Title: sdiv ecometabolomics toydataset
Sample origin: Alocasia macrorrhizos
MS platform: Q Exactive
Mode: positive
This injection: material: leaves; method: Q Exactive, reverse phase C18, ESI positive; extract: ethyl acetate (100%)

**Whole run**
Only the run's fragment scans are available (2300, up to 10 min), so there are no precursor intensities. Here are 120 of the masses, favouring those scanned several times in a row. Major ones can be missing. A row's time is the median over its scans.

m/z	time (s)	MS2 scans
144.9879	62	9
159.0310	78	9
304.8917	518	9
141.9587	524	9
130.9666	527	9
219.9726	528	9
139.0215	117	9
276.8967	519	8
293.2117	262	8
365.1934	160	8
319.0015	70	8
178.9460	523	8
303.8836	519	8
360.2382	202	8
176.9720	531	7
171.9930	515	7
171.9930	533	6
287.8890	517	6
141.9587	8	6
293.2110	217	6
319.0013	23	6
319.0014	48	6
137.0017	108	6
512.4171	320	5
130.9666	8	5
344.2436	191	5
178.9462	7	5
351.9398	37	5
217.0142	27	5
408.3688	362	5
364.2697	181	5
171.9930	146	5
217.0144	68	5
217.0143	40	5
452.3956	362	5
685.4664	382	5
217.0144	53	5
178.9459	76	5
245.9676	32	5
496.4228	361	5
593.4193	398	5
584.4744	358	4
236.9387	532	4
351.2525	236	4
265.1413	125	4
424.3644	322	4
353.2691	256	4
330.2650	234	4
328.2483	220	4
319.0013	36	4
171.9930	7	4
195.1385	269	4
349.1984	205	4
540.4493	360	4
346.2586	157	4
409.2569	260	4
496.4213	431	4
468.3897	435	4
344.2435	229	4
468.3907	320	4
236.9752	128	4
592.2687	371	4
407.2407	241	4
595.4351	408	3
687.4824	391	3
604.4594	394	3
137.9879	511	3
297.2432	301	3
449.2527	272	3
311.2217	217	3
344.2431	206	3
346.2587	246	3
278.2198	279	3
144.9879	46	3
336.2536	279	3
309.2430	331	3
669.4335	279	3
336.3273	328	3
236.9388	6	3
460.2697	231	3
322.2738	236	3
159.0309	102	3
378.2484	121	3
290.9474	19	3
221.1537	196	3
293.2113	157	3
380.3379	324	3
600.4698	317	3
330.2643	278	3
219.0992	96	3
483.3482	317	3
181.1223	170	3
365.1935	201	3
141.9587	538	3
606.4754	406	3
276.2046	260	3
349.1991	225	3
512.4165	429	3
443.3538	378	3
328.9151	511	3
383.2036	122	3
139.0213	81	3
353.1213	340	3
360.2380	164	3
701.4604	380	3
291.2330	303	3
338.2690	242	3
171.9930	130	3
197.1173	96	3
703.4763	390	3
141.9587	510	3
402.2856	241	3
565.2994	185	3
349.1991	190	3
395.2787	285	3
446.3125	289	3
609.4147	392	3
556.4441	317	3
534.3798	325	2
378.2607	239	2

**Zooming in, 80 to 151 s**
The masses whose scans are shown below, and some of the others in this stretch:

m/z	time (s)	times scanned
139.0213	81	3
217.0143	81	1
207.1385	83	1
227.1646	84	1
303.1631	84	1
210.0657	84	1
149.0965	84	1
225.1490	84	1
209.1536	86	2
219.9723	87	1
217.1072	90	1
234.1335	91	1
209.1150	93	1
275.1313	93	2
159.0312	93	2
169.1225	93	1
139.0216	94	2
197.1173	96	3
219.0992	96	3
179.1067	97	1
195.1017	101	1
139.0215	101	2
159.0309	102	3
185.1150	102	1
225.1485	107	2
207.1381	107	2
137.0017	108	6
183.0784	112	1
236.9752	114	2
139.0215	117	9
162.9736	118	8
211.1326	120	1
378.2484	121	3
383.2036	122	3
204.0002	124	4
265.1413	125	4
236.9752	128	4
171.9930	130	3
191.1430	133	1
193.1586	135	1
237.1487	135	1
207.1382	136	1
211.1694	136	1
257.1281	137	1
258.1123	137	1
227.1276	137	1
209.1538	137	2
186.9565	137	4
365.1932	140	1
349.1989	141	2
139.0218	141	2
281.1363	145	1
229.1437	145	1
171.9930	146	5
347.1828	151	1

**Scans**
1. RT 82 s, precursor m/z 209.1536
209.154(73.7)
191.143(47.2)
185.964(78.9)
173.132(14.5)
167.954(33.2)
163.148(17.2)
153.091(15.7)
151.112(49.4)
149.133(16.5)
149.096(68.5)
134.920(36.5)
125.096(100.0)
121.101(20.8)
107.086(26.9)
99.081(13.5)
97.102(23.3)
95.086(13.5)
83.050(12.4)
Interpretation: Composition C13H21O2+; not identified further. Confidence 1.00.
Possible structures for C13H20O2 [M+H]+ (probability):
CC(=O)C=CC12OC1(C)CCCC2(C)C, p=0.19
Theaspirone, CC1=CC(=O)CC(C)(C)C12CCC(C)O2, p=0.03
something else, p=0.78
Annotated peaks:
83.050 = C5H7O+
95.086 = C7H11+
97.102 = C7H13+
99.081 = C6H11O+
107.086 = C8H11+
121.101 = C9H13+ loss of C4H8O2
125.096 = C8H13O+ loss of C5H8O
149.096 = C10H13O+ loss of C3H8O
149.133 = C11H17+ loss of C2H4O2
151.112 = C10H15O+ loss of C3H6O
153.091 = C9H13O2+ loss of C4H8
163.148 = C12H19+ loss of CH2O2
191.143 = C13H19O+ loss of H2O
209.154 = C13H21O2+ precursor

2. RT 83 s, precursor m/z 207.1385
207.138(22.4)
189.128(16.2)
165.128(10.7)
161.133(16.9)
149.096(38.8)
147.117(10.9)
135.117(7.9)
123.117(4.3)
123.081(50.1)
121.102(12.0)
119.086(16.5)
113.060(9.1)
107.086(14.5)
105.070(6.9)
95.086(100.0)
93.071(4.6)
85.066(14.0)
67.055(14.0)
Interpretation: Composition C13H19O2+; not identified further. Confidence 1.00.
Annotated peaks:
67.055 = C5H7+
85.066 = C5H9O+
93.071 = C7H9+
95.086 = C7H11+
105.070 = C8H9+
107.086 = C8H11+
113.060 = C6H9O2+ loss of C7H10
119.086 = C9H11+ loss of C4H8O2
121.102 = C9H13+ loss of C4H6O2
123.081 = C8H11O+ loss of C5H8O
123.117 = C9H15+ loss of C4H4O2
135.117 = C10H15+ loss of C3H4O2
147.117 = C11H15+ loss of C2H4O2
149.096 = C10H13O+ loss of C3H6O
161.133 = C12H17+ loss of CH2O2
165.128 = C11H17O+ loss of C2H2O
189.128 = C13H17O+ loss of H2O
207.138 = C13H19O2+ precursor

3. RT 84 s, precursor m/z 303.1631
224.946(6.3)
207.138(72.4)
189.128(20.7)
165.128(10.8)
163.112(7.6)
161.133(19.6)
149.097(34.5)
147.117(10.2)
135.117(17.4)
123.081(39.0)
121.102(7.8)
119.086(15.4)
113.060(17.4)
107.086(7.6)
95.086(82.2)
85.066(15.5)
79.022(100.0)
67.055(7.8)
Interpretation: Tentative formulas, best first: C15H27O4S+ 0.64. The first would be C15H26O4S as [M+H]+. If C15H27O4S+: peaks explained: 207.138 C13H19O2+, 189.128 C13H17O+, 165.128 C11H17O+, 163.112 C11H15O+, 161.133 C12H17+, 149.097 C10H13O+, 147.117 C11H15+, 135.117 C10H15+, 123.081 C8H11O+, 121.102 C9H13+, 119.086 C9H11+, 113.060 C6H9O2+, 107.086 C8H11+, 95.086 C7H11+, 85.066 C5H9O+, 79.022 C2H7OS+, 67.055 C5H7+.

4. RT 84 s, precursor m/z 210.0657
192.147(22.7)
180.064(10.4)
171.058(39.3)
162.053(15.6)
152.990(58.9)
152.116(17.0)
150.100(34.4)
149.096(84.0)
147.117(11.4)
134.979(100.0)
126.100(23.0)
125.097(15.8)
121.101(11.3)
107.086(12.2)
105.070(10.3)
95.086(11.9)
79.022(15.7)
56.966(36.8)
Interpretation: Small ions: 105.070 C8H9+.

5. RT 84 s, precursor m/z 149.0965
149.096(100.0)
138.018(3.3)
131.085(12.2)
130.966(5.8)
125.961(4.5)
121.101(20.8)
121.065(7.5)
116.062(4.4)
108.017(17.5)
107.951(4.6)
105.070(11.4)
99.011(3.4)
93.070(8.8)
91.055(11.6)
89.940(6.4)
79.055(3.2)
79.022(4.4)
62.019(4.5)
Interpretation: Composition C10H13O+; not identified further. Confidence 1.00.
Annotated peaks:
79.055 = C6H7+ loss of C4H6O
91.055 = C7H7+ loss of C3H6O
93.070 = C7H9+ loss of C3H4O
105.070 = C8H9+ loss of C2H4O
121.065 = C8H9O+ loss of C2H4
121.101 = C9H13+ loss of CO
131.085 = C10H11+ loss of H2O
149.096 = C10H13O+ precursor

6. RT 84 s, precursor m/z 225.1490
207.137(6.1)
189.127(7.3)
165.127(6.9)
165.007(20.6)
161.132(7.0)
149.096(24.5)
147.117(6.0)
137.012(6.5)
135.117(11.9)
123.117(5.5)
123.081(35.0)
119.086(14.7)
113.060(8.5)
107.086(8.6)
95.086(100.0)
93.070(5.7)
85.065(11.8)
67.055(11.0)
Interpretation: C13H21O3+; most likely C13H20O3 as [M+H]+. No structure assigned. Confidence 0.86.
Annotated peaks:
67.055 = C5H7+
85.065 = C5H9O+
93.070 = C7H9+
95.086 = C7H11+
107.086 = C8H11+
113.060 = C6H9O2+
119.086 = C9H11+
123.081 = C8H11O+
123.117 = C9H15+
135.117 = C10H15+ loss of C3H6O3
147.117 = C11H15+ loss of C2H6O3
149.096 = C10H13O+ loss of C3H8O2
161.132 = C12H17+ loss of CH2O2 + H2O
165.127 = C11H17O+ loss of C2H4O2
189.127 = C13H17O+ loss of 2 H2O
207.137 = C13H19O2+ loss of H2O

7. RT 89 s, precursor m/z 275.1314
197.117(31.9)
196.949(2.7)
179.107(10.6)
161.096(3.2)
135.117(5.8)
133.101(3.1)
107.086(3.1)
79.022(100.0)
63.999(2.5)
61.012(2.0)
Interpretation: Tentative formulas, best first: C13H23O4S+ 0.75. The first would be C13H22O4S as [M+H]+. If C13H23O4S+: assigned product ions: 197.117 C11H17O3+, 179.107 C11H15O2+, 135.117 C10H15+, 79.022 C2H7OS+.

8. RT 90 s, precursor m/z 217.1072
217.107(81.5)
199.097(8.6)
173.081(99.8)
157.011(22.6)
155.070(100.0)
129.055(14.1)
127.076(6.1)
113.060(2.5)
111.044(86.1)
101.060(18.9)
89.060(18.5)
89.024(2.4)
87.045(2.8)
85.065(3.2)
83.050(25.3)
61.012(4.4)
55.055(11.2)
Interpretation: Composition C10H17O5+; not identified further. Confidence 0.99.
Annotated peaks:
55.055 = C4H7+
83.050 = C5H7O+
89.060 = C4H9O2+
101.060 = C5H9O2+
111.044 = C6H7O2+
127.076 = C7H11O2+ loss of C3H6O3
129.055 = C6H9O3+ loss of C4H8O2
155.070 = C8H11O3+ loss of C2H6O2
173.081 = C8H13O4+ loss of C2H4O
199.097 = C10H15O4+ loss of H2O
217.107 = C10H17O5+ precursor

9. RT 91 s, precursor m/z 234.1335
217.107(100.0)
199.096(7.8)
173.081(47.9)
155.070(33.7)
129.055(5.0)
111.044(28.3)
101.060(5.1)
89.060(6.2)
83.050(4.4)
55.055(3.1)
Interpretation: Composition C10H20NO5+; not identified further. Confidence 1.00.
Annotated peaks:
83.050 = C5H7O+
89.060 = C4H9O2+
101.060 = C5H9O2+
111.044 = C6H7O2+
129.055 = C6H9O3+
155.070 = C8H11O3+
173.081 = C8H13O4+ loss of C2H7NO
199.096 = C10H15O4+ loss of H2O + NH3
217.107 = C10H17O5+ loss of NH3

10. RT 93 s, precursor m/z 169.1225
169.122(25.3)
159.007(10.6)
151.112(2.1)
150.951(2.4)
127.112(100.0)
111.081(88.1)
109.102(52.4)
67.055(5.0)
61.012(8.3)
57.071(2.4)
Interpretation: Composition C10H17O2+; not identified further. Confidence 1.00.
Annotated peaks:
67.055 = C5H7+
109.102 = C8H13+ loss of C2H4O2
111.081 = C7H11O+ loss of C3H6O
127.112 = C8H15O+ loss of C2H2O
169.122 = C10H17O2+ precursor

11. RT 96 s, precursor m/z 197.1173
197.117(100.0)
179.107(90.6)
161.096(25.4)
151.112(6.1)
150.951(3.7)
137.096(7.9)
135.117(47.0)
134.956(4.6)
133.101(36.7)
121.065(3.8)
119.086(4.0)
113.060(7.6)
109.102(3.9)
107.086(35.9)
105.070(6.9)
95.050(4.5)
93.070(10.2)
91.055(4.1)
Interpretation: Neutral formula C11H16O3 ([M+H]+); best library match Loliolide, SMILES CC1(C)CC(O)CC2(C)OC(=O)C=C12.
Annotated peaks:
91.055 = C7H7+
93.070 = C7H9+
95.050 = C6H7O+
105.070 = C8H9+ loss of C3H8O3
107.086 = C8H11+ loss of C3H6O3
109.102 = C8H13+ loss of C3H4O3
113.060 = C6H9O2+ loss of C5H8O
119.086 = C9H11+ loss of C2H6O3
121.065 = C8H9O+ loss of C3H8O2
133.101 = C10H13+ loss of CH2O2 + H2O
135.117 = C10H15+ loss of CH2O3
137.096 = C9H13O+ loss of C2H4O2
151.112 = C10H15O+ loss of CH2O2
161.096 = C11H13O+ loss of 2 H2O
179.107 = C11H15O2+ loss of H2O
197.117 = C11H17O3+ precursor

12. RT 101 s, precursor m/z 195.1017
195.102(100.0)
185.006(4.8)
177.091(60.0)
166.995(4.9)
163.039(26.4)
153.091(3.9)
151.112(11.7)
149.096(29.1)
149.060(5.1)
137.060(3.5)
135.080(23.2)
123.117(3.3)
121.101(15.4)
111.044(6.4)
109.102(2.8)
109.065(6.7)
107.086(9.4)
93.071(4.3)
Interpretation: C11H15O3+; most likely C11H14O3 as [M+H]+. No structure assigned. Confidence 0.90.
Possible structures for C11H14O3 [M+H]+ (probability):
Dehydrololiolide, (R)-, CC1(C)CC(=O)CC2(C)OC(=O)C=C12, p=0.27
something else, p=0.73
Annotated peaks:
93.071 = C7H9+
107.086 = C8H11+ loss of C3H4O3
109.065 = C7H9O+ loss of C4H6O2
109.102 = C8H13+ loss of C3H2O3
111.044 = C6H7O2+ loss of C5H8O
121.101 = C9H13+ loss of C2H2O3
123.117 = C9H15+ loss of C2O3
135.080 = C9H11O+ loss of C2H4O2
137.060 = C8H9O2+ loss of C3H6O
149.060 = C9H9O2+ loss of C2H6O
149.096 = C10H13O+ loss of CH2O2
151.112 = C10H15O+ loss of CO2
153.091 = C9H13O2+ loss of C2H2O
177.091 = C11H13O2+ loss of H2O
195.102 = C11H15O3+ precursor

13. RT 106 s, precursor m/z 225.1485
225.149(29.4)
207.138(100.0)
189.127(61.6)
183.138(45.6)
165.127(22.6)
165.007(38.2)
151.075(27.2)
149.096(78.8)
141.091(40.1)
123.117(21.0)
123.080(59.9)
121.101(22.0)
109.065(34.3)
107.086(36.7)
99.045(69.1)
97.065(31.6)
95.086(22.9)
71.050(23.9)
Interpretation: C13H21O3+; most likely C13H20O3 as [M+H]+. No structure assigned. Confidence 0.88.
Annotated peaks:
71.050 = C4H7O+
95.086 = C7H11+
97.065 = C6H9O+
99.045 = C5H7O2+
107.086 = C8H11+
109.065 = C7H9O+
121.101 = C9H13+
123.080 = C8H11O+
123.117 = C9H15+
141.091 = C8H13O2+ loss of C5H8O
149.096 = C10H13O+ loss of C3H8O2
151.075 = C9H11O2+ loss of C4H10O
165.127 = C11H17O+ loss of C2H4O2
183.138 = C11H19O2+ loss of C2H2O
189.127 = C13H17O+ loss of 2 H2O
207.138 = C13H19O2+ loss of H2O
225.149 = C13H21O3+ precursor

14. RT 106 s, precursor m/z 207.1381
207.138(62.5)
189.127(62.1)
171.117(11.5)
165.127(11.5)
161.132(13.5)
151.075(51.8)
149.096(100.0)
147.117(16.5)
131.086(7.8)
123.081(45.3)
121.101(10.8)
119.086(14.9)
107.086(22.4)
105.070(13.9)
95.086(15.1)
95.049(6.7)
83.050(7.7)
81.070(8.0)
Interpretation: Comes out with scan 13, and the two masses fit one molecule, C13H20O3, as [M+H]+ there and [M+H-H2O]+ here. The ion is then C13H19O2+.
Annotated peaks:
81.070 = C6H9+
83.050 = C5H7O+
95.049 = C6H7O+
95.086 = C7H11+
105.070 = C8H9+
107.086 = C8H11+
119.086 = C9H11+ loss of C4H8O2
121.101 = C9H13+ loss of C4H6O2
123.081 = C8H11O+ loss of C5H8O
131.086 = C10H11+ loss of C3H8O2
147.117 = C11H15+ loss of C2H4O2
149.096 = C10H13O+ loss of C3H6O
151.075 = C9H11O2+ loss of C4H8
161.132 = C12H17+ loss of CH2O2
165.127 = C11H17O+ loss of C2H2O
171.117 = C13H15+ loss of 2 H2O
189.127 = C13H17O+ loss of H2O
207.138 = C13H19O2+ precursor

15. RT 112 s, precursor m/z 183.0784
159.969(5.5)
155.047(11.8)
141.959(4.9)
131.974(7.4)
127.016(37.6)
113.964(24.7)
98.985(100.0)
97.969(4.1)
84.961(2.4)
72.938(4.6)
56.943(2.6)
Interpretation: [M+H]+ of C6H15O4P: Triethyl phosphate, CCOP(=O)(OCC)OCC. Confidence 0.97.
Possible structures for C6H15O4P [M+H]+ (probability):
Triethyl phosphate, CCOP(=O)(OCC)OCC, p=0.97
something else, p=0.03
Annotated peaks:
98.985 = H4O4P+ loss of C6H12
127.016 = C2H8O4P+ loss of C4H8
155.047 = C4H12O4P+ loss of C2H4

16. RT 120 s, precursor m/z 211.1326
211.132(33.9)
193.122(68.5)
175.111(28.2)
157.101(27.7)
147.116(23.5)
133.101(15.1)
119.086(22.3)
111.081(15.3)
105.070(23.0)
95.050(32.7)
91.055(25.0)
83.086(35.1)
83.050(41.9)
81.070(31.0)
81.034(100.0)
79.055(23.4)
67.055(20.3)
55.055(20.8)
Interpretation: Composition C12H19O3+; not identified further. Confidence 1.00.
Annotated peaks:
55.055 = C4H7+
67.055 = C5H7+
79.055 = C6H7+
81.034 = C5H5O+
81.070 = C6H9+
83.050 = C5H7O+
83.086 = C6H11+
91.055 = C7H7+
95.050 = C6H7O+
105.070 = C8H9+
111.081 = C7H11O+
119.086 = C9H11+ loss of C3H8O3
133.101 = C10H13+ loss of C2H6O3
147.116 = C11H15+ loss of CH2O2 + H2O
157.101 = C12H13+ loss of 3 H2O
175.111 = C12H15O+ loss of 2 H2O
193.122 = C12H17O2+ loss of H2O
211.132 = C12H19O3+ precursor

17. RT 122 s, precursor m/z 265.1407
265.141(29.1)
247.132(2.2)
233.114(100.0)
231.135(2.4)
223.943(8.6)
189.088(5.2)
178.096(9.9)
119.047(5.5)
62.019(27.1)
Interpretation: Tentative composition C13H22NaO4+. Confidence 0.72.
Annotated peaks:
119.047 = C6H8NaO+
189.088 = C10H14NaO2+ loss of C3H8O2
233.114 = C12H18NaO3+ loss of CH4O
265.141 = C13H22NaO4+ precursor

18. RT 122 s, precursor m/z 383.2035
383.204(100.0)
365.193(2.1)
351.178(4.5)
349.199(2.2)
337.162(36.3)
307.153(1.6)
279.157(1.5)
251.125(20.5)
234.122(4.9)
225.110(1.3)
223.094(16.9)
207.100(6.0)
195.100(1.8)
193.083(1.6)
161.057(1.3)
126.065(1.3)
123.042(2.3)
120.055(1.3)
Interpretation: C18H32NaO7+; most likely C18H32O7 as [M+Na]+. No structure assigned. Confidence 0.98.
Annotated peaks:
123.042 = C5H8NaO2+
193.083 = C9H14NaO3+
195.100 = C9H16NaO3+
207.100 = C10H16NaO3+
223.094 = C10H16NaO4+
251.125 = C12H20NaO4+
279.157 = C14H24NaO4+
307.153 = C15H24NaO5+ loss of C3H8O2
337.162 = C16H26NaO6+ loss of C2H6O
351.178 = C17H28NaO6+ loss of CH4O
365.193 = C18H30NaO6+ loss of H2O
383.204 = C18H32NaO7+ precursor

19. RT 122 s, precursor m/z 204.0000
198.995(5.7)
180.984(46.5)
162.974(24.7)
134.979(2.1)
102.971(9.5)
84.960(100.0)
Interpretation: Likely inorganic or metal-containing ion. Confidence 0.80.

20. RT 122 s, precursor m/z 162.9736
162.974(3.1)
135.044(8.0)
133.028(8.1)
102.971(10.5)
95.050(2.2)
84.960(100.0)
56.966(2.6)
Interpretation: Reads as calcium adduct ion (CaC3H7O3S+). Confidence 0.60.

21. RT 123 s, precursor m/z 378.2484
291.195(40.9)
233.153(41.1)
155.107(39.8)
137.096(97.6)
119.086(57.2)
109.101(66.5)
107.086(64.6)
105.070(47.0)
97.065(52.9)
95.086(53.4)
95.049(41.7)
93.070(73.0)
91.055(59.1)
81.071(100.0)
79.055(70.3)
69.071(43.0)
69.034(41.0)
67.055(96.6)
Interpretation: Comes out with scan 18, and the two masses fit one molecule, C18H32O7, as [M+Na]+ there and [M+NH4]+ here. So this ion is probably C18H36NO7+.
Annotated peaks:
67.055 = C5H7+
69.034 = C4H5O+
69.071 = C5H9+
79.055 = C6H7+
81.071 = C6H9+
91.055 = C7H7+
93.070 = C7H9+
95.049 = C6H7O+
95.086 = C7H11+
97.065 = C6H9O+
105.070 = C8H9+
107.086 = C8H11+
109.101 = C8H13+
119.086 = C9H11+
137.096 = C9H13O+
155.107 = C9H15O2+
233.153 = C15H21O2+

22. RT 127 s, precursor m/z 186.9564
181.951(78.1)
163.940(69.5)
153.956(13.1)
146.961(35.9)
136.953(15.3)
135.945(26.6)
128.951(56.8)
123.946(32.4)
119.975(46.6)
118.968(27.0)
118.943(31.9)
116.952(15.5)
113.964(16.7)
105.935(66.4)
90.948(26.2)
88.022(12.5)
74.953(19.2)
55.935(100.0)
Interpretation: Likely inorganic or metal-containing ion. Confidence 0.80.

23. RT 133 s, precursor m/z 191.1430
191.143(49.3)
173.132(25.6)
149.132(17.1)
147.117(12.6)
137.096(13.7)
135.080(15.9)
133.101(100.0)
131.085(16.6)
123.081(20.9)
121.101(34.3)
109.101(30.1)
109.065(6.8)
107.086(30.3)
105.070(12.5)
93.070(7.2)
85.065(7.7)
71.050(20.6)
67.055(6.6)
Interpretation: Composition C13H19O+; not identified further. Confidence 1.00.
Annotated peaks:
67.055 = C5H7+
71.050 = C4H7O+
85.065 = C5H9O+
93.070 = C7H9+ loss of C6H10O
105.070 = C8H9+ loss of C5H10O
107.086 = C8H11+ loss of C5H8O
109.065 = C7H9O+ loss of C6H10
109.101 = C8H13+ loss of C5H6O
121.101 = C9H13+ loss of C4H6O
123.081 = C8H11O+ loss of C5H8
131.085 = C10H11+ loss of C3H8O
133.101 = C10H13+ loss of C3H6O
135.080 = C9H11O+ loss of C4H8
137.096 = C9H13O+ loss of C4H6
147.117 = C11H15+ loss of C2H4O
149.132 = C11H17+ loss of C2H2O
173.132 = C13H17+ loss of H2O
191.143 = C13H19O+ precursor

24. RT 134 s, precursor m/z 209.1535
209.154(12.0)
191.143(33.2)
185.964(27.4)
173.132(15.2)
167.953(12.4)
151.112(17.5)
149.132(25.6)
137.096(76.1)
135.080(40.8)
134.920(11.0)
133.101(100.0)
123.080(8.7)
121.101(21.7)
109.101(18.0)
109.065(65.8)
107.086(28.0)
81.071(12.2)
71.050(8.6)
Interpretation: Composition C13H21O2+; not identified further. Confidence 1.00.
Annotated peaks:
71.050 = C4H7O+
81.071 = C6H9+
107.086 = C8H11+
109.065 = C7H9O+
109.101 = C8H13+
121.101 = C9H13+ loss of C4H8O2
123.080 = C8H11O+ loss of C5H10O
133.101 = C10H13+ loss of C3H8O2
135.080 = C9H11O+ loss of C4H10O
137.096 = C9H13O+ loss of C4H8O
149.132 = C11H17+ loss of C2H4O2
151.112 = C10H15O+ loss of C3H6O
173.132 = C13H17+ loss of 2 H2O
191.143 = C13H19O+ loss of H2O
209.154 = C13H21O2+ precursor

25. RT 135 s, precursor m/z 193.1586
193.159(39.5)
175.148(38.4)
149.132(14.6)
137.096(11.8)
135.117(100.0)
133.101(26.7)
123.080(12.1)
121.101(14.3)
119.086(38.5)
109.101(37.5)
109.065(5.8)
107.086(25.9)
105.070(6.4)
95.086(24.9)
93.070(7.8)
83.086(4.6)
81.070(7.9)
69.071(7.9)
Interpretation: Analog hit: 12-Hydroxy lauric acid | O=C(O)CCCCCCCCCCCO | [M+H-2H2O]+ | delta +12.0000 | +C. (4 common, 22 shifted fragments) Ion formula C13H21O+. The formula is firmer than the structure.
Annotated peaks:
69.071 = C5H9+
81.070 = C6H9+
83.086 = C6H11+
93.070 = C7H9+
95.086 = C7H11+ loss of C6H10O
105.070 = C8H9+ loss of C5H12O
107.086 = C8H11+ loss of C5H10O
109.065 = C7H9O+ loss of C6H12
109.101 = C8H13+ loss of C5H8O
119.086 = C9H11+ loss of C4H10O
121.101 = C9H13+ loss of C4H8O
123.080 = C8H11O+ loss of C5H10
133.101 = C10H13+ loss of C3H8O
135.117 = C10H15+ loss of C3H6O
137.096 = C9H13O+ loss of C4H8
149.132 = C11H17+ loss of C2H4O
175.148 = C13H19+ loss of H2O
193.159 = C13H21O+ precursor

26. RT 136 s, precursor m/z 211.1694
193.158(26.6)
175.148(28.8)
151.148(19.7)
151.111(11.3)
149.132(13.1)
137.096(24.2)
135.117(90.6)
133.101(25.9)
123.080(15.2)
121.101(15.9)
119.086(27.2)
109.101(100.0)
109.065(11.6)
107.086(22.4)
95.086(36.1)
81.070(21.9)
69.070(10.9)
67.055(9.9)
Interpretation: C13H23O2+; most likely C13H22O2 as [M+H]+. No structure assigned. Confidence 0.83.
Annotated peaks:
67.055 = C5H7+
69.070 = C5H9+
81.070 = C6H9+
95.086 = C7H11+
107.086 = C8H11+
109.065 = C7H9O+
109.101 = C8H13+
121.101 = C9H13+ loss of C4H10O2
123.080 = C8H11O+ loss of C5H12O
133.101 = C10H13+
135.117 = C10H15+ loss of C3H8O2
137.096 = C9H13O+ loss of C4H10O
149.132 = C11H17+ loss of C2H6O2
151.111 = C10H15O+ loss of C3H8O
151.148 = C11H19+ loss of C2H4O2
175.148 = C13H19+ loss of 2 H2O
193.158 = C13H21O+ loss of H2O

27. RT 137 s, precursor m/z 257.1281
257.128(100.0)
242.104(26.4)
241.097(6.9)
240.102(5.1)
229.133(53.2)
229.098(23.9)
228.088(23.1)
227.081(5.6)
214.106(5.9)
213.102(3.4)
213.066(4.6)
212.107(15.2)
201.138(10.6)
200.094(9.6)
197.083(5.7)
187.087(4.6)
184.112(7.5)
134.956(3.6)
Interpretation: Composition C15H17N2O2+; not identified further. Confidence 1.00.
Annotated peaks:
184.112 = C13H14N+ loss of C2H3NO2
187.087 = C11H11N2O+ loss of C4H6O
201.138 = C13H17N2+ loss of C2O2
212.107 = C14H14NO+ loss of CH3NO
213.066 = C12H9N2O2+ loss of C3H8
213.102 = C13H13N2O+ loss of C2H4O
227.081 = C13H11N2O2+ loss of C2H6
229.098 = C13H13N2O2+ loss of C2H4
229.133 = C14H17N2O+ loss of CO
240.102 = C15H14NO2+ loss of NH3
241.097 = C14H13N2O2+ loss of CH4
257.128 = C15H17N2O2+ precursor

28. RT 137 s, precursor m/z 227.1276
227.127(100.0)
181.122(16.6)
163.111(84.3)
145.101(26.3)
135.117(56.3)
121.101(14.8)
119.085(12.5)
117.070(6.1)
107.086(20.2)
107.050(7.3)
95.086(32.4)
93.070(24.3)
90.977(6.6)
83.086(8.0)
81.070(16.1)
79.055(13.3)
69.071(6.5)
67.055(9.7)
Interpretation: C12H19O4+; most likely C12H18O4 as [M+H]+. No structure assigned. Confidence 0.91.
Annotated peaks:
67.055 = C5H7+
69.071 = C5H9+
79.055 = C6H7+
81.070 = C6H9+
83.086 = C6H11+
93.070 = C7H9+
95.086 = C7H11+
107.050 = C7H7O+
107.086 = C8H11+
117.070 = C9H9+
119.085 = C9H11+
121.101 = C9H13+
135.117 = C10H15+ loss of C2H4O4
145.101 = C11H13+
163.111 = C11H15O+ loss of CH2O2 + H2O
181.122 = C11H17O2+ loss of CH2O2
227.127 = C12H19O4+ precursor

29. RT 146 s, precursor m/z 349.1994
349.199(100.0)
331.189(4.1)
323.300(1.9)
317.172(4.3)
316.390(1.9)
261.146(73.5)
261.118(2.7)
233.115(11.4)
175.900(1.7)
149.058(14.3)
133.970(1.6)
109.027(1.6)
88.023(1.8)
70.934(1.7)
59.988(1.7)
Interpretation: C18H30NaO5+; most likely C18H30O5 as [M+Na]+. No structure assigned. Confidence 0.96.
Annotated peaks:
149.058 = C7H10NaO2+
233.115 = C12H18NaO3+
261.146 = C14H22NaO3+ loss of C4H8O2
317.172 = C17H26NaO4+ loss of CH4O
331.189 = C18H28NaO4+ loss of H2O
349.199 = C18H30NaO5+ precursor

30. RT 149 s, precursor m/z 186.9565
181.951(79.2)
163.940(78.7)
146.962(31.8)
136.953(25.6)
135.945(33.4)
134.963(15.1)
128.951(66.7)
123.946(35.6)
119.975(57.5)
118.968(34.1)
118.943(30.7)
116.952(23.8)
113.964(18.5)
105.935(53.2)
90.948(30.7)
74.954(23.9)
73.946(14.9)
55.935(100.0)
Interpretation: Likely inorganic or metal-containing ion. Confidence 0.80.

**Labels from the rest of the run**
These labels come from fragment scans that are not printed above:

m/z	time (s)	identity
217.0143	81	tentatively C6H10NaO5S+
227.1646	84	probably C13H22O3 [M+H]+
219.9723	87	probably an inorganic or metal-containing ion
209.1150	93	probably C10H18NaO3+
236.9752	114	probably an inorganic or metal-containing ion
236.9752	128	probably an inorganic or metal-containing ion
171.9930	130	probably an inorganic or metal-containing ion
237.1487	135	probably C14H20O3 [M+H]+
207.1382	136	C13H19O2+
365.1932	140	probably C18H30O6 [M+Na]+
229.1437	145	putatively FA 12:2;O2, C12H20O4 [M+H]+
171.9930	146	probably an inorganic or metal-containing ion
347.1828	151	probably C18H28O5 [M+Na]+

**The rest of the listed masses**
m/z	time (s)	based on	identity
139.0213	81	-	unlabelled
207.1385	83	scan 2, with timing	probably [M+H-H2O]+ of the molecule that gives 225.1490 (C13H20O3)
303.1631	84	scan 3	unlabelled
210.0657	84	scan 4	unlabelled
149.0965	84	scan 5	C10H13O+
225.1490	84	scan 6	probably C13H20O3 [M+H]+
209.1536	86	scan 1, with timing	probably [M+H-H2O]+ of the molecule that gives 227.1646 (C13H22O3)
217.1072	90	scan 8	C10H17O5+
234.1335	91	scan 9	C10H20NO5+
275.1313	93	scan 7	unlabelled
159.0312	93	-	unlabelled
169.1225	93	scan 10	C10H17O2+
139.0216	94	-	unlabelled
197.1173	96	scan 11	putatively Loliolide, C11H16O3 [M+H]+
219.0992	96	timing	probably [M+Na]+ of the molecule that gives 197.1173 (putatively Loliolide)
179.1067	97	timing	probably [M+H-H2O]+ of the molecule that gives 197.1173 (putatively Loliolide)
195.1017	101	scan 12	probably C11H14O3 [M+H]+
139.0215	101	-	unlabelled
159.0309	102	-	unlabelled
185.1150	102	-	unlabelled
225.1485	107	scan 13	probably C13H20O3 [M+H]+
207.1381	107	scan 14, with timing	probably [M+H-H2O]+ of the molecule that gives 225.1485 (C13H20O3)
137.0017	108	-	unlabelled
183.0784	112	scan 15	Triethyl phosphate, C6H15O4P [M+H]+, usually a lab contaminant
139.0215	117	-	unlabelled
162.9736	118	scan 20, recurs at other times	probably a calcium adduct ion (perhaps background, or a peak's tail)
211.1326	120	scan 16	C12H19O3+
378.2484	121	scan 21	probably C18H32O7 [M+NH4]+
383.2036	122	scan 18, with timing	probably [M+Na]+ of the molecule that gives 378.2484 (C18H32O7)
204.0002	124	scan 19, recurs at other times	probably an inorganic or metal-containing ion (perhaps background, or a peak's tail)
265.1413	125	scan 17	tentatively C13H22NaO4+
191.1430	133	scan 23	C13H19O+
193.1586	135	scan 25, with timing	probably [M+H-H2O]+ of the molecule that gives 211.1694 (C13H22O2)
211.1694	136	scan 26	probably C13H22O2 [M+H]+
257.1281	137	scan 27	C15H17N2O2+
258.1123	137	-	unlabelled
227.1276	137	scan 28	probably C12H18O4 [M+H]+
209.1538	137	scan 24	C13H21O2+
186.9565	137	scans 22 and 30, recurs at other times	probably an inorganic or metal-containing ion (perhaps background, or a peak's tail)
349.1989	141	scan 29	probably C18H30O5 [M+Na]+
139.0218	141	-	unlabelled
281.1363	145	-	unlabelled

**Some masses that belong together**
- At 84 s, 2 masses probably come from one molecule, C13H22O3: 227.1646 [M+H]+ and 209.1536 [M+H-H2O]+.
- At 84 s, 2 masses probably come from one molecule, C13H20O3: 225.1490 [M+H]+ and 207.1385 [M+H-H2O]+.
- At 96 s, 3 masses probably come from one molecule, putatively Loliolide (C11H16O3): 197.1173 [M+H]+, 219.0992 [M+Na]+ and 179.1067 [M+H-H2O]+.
- At 107 s, 2 masses probably come from one molecule, C13H20O3: 225.1485 [M+H]+ and 207.1381 [M+H-H2O]+.
- At 121 s, 2 masses probably come from one molecule, C18H32O7: 378.2484 [M+NH4]+ and 383.2036 [M+Na]+.
- At 136 s, 2 masses probably come from one molecule, C13H22O2: 211.1694 [M+H]+ and 193.1586 [M+H-H2O]+.